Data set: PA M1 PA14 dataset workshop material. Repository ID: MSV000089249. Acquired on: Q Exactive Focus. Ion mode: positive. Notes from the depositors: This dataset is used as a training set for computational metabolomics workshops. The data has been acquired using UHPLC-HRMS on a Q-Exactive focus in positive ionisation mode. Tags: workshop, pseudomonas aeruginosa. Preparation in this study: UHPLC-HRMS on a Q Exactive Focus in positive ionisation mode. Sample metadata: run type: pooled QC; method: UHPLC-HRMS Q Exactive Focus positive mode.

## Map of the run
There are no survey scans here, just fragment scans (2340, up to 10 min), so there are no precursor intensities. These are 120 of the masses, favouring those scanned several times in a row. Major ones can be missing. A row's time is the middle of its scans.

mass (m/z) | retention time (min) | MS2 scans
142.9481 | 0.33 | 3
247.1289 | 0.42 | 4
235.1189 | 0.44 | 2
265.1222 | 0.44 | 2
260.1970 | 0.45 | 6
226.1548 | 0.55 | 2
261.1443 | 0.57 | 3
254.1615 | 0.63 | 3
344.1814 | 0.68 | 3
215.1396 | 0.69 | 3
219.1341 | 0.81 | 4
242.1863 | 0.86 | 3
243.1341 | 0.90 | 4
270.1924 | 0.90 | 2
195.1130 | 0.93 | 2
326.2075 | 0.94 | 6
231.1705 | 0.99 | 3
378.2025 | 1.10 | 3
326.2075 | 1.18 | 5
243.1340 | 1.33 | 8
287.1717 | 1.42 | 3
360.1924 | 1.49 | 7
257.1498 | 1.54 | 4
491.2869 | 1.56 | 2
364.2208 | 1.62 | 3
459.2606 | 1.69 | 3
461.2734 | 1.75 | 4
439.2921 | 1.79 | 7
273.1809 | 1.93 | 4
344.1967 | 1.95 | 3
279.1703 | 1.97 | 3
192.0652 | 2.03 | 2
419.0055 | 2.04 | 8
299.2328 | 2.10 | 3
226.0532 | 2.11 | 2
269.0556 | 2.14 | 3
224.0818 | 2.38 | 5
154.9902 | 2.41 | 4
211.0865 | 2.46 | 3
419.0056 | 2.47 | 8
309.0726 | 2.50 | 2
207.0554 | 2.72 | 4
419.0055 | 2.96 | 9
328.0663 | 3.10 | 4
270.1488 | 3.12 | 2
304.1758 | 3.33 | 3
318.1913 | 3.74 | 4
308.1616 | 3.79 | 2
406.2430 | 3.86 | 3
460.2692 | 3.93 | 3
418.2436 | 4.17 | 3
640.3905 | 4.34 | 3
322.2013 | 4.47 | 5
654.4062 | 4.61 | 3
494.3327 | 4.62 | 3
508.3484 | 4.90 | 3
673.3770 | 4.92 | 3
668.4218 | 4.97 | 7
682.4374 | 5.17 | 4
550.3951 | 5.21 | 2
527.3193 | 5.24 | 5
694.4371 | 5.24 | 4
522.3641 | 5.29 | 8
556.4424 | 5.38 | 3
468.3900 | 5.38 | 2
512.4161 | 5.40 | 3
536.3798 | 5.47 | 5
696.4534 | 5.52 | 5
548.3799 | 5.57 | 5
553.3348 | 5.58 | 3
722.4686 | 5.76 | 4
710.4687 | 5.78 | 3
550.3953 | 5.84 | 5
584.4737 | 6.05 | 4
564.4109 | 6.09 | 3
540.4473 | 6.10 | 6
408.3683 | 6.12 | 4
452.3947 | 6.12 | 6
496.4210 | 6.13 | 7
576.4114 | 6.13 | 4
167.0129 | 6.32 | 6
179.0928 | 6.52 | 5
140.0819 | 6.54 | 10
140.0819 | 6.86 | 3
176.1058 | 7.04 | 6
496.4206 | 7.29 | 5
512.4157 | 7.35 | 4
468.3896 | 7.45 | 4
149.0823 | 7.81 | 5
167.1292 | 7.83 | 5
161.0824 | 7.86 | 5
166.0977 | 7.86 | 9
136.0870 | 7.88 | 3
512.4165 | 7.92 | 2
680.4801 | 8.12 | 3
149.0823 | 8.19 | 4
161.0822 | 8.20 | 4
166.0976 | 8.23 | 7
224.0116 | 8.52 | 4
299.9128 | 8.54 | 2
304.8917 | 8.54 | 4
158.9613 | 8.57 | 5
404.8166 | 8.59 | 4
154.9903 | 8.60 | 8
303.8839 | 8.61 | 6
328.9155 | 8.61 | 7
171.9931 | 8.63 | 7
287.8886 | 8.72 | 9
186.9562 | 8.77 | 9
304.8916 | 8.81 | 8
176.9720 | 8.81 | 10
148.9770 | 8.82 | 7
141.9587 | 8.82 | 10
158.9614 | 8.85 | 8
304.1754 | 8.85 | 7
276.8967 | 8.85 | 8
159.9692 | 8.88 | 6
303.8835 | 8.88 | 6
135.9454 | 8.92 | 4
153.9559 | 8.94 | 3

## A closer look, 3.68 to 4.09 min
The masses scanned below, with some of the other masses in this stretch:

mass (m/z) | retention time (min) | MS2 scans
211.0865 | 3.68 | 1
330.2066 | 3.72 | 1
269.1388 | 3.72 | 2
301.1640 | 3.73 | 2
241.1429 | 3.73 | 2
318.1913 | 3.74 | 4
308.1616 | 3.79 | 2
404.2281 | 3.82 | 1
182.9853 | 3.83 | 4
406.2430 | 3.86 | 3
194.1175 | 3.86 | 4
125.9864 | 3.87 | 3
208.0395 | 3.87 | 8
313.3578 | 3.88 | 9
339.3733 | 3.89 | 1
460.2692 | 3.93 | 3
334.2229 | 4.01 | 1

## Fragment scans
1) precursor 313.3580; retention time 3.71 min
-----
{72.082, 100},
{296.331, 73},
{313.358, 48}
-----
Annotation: C20H45N2+; most likely C20H44N2 as [M+H]+. No structure assigned. Estimated probability 0.99. Class: Organonitrogen compounds.
Annotated peaks:
72.082 C4H10N+
296.331 C20H42N+ (loss of NH3)
313.358 precursor

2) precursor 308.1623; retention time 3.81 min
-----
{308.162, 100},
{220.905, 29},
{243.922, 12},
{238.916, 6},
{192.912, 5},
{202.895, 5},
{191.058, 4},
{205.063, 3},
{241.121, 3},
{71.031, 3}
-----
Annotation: The ion is C18H23NNaO2+. This ion alone may not settle the call.

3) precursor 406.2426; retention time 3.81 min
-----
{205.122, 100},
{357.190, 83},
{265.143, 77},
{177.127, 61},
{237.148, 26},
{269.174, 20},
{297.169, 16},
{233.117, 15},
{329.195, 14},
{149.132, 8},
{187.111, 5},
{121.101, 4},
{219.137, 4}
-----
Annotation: C19H36NO8+; most likely C19H32O8 as [M+NH4]+. No structure assigned.

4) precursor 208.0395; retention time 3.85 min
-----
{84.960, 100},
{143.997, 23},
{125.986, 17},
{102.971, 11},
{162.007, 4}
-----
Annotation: Likely calcium adduct ion: CaC7H10N3O2+. Estimated probability 0.80.

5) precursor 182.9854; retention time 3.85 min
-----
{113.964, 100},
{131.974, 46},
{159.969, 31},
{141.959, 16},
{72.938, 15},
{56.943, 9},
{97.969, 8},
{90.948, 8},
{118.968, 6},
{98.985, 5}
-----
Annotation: Reads as inorganic or metal-containing ion. Estimated probability 0.80.

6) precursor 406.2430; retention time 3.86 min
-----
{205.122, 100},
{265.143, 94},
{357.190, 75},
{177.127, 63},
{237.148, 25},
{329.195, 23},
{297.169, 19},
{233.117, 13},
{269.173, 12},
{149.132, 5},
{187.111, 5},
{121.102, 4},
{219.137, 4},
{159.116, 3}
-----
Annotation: C19H36NO8+; most likely C19H32O8 as [M+NH4]+. No structure assigned.

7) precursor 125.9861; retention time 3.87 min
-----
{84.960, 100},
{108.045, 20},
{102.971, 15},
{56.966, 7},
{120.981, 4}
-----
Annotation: Likely calcium adduct ion: CaC3H4NO2+. Estimated probability 0.65.

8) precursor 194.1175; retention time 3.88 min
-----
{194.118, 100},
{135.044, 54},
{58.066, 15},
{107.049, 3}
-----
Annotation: [M]+ of C11H16NO2; best candidate, uncertain: (4-carboxyphenyl)methyl-trimethylazanium, C[N+](C)(C)Cc1ccc(C(=O)O)cc1. Estimated probability 0.58.
Annotated peaks:
58.066 C3H8N+
107.049 C7H7O+ (loss of C4H9NO)
135.044 C8H7O2+ (loss of C3H9N)
194.118 precursor
Candidates for C11H16NO2 [M]+, with the chance of each:
(4-carboxyphenyl)methyl-trimethylazanium, C[N+](C)(C)Cc1ccc(C(=O)O)cc1 (0.58)
(3-carboxyphenyl)methyl-trimethylazanium, C[N+](C)(C)Cc1cccc(C(=O)O)c1 (0.06)
not listed (0.36)

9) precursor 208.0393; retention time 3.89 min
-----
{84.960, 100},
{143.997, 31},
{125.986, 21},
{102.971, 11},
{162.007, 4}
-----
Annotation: Likely calcium adduct ion: CaC7H10N3O2+. Estimated probability 0.80.

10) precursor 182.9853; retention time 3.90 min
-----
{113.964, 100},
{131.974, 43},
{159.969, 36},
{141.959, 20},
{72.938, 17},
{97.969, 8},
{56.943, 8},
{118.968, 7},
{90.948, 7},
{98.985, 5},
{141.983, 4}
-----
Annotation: Reads as inorganic or metal-containing ion. Estimated probability 0.80.

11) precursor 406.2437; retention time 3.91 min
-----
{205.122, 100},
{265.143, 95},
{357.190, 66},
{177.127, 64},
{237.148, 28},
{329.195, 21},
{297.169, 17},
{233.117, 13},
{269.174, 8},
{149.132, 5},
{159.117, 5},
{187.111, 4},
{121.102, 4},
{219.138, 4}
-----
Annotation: C19H36NO8+; most likely C19H32O8 as [M+NH4]+. No structure assigned. Estimated probability 0.76. Class: Carboxylic acids and derivatives.
Annotated peaks:
149.132 C11H17+
159.117 C12H15+
177.127 C12H17O+
205.122 C13H17O2+
297.169 C16H25O5+
329.195 C17H29O6+ (loss of C2H7NO2)
357.190 C18H29O7+

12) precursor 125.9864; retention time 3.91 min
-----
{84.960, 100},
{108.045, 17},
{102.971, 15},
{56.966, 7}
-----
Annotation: Likely calcium adduct ion: CaC3H4NO2+. Estimated probability 0.65.

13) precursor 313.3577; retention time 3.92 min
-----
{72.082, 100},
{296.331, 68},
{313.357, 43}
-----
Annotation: C20H45N2+; most likely C20H44N2 as [M+H]+. No structure assigned. Estimated probability 0.99. Class: Organonitrogen compounds.
Annotated peaks:
72.082 C4H10N+
296.331 C20H42N+ (loss of NH3)
313.357 precursor

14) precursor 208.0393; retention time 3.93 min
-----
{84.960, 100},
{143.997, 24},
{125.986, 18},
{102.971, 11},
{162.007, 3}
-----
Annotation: Likely calcium adduct ion: CaC7H10N3O2+. Estimated probability 0.80.

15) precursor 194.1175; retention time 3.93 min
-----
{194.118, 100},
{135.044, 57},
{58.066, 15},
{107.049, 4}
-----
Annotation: [M]+ of C11H16NO2; best candidate, uncertain: (4-carboxyphenyl)methyl-trimethylazanium, C[N+](C)(C)Cc1ccc(C(=O)O)cc1. Estimated probability 0.58.
Annotated peaks:
58.066 C3H8N+
107.049 C7H7O+ (loss of C4H9NO)
135.044 C8H7O2+ (loss of C3H9N)
194.118 precursor
Candidates for C11H16NO2 [M]+, with the chance of each:
(4-carboxyphenyl)methyl-trimethylazanium, C[N+](C)(C)Cc1ccc(C(=O)O)cc1 (0.58)
(3-carboxyphenyl)methyl-trimethylazanium, C[N+](C)(C)Cc1cccc(C(=O)O)c1 (0.06)
not listed (0.36)

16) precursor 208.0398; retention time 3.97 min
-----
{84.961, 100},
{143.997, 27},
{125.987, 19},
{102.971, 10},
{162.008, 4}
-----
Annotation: Likely calcium adduct ion: CaC7H10N3O2+. Estimated probability 0.80.

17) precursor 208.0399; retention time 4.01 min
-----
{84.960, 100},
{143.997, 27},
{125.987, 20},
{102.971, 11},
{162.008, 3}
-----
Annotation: Likely calcium adduct ion: CaC7H10N3O2+. Estimated probability 0.80.

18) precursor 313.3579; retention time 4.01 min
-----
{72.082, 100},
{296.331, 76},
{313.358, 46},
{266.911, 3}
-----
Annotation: C20H45N2+; most likely C20H44N2 as [M+H]+. No structure assigned. Estimated probability 0.99.
Annotated peaks:
72.082 C4H10N+
296.331 C20H42N+ (loss of NH3)
313.358 precursor

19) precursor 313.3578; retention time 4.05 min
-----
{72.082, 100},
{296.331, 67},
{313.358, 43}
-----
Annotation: C20H45N2+; most likely C20H44N2 as [M+H]+. No structure assigned. Estimated probability 0.99.
Annotated peaks:
72.082 C4H10N+
296.331 C20H42N+ (loss of NH3)
313.358 precursor

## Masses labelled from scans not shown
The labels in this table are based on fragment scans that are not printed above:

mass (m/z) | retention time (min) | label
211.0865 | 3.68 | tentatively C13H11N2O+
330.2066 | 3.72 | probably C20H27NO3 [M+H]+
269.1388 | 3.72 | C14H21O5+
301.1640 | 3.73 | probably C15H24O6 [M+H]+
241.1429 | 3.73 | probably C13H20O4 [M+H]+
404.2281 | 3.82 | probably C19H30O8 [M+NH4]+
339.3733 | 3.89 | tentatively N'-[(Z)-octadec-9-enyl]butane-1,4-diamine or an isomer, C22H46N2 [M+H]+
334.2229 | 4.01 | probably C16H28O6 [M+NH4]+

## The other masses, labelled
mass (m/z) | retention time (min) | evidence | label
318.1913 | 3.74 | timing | probably [M+NH4]+ of the molecule that gives 301.1640 (C15H24O6)
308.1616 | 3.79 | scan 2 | probably C18H23NNaO2+
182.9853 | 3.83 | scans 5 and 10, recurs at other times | probably an inorganic or metal-containing ion (perhaps background, or a peak's tail)
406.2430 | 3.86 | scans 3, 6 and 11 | probably C19H32O8 [M+NH4]+
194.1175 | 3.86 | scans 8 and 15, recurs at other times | tentatively (4-carboxyphenyl)methyl-trimethylazanium, C11H16NO2 [M]+, usually a lab contaminant (perhaps background, or a peak's tail)
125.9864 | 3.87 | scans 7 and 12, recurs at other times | probably a calcium adduct ion (perhaps background, or a peak's tail)
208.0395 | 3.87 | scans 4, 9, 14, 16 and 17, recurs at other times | probably a calcium adduct ion (perhaps background, or a peak's tail)
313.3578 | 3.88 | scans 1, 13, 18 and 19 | probably C20H44N2 [M+H]+
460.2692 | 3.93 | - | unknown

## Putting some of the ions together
- At 3.73 min, 2 masses probably come from one molecule, C15H24O6: 301.1640 [M+H]+ and 318.1913 [M+NH4]+.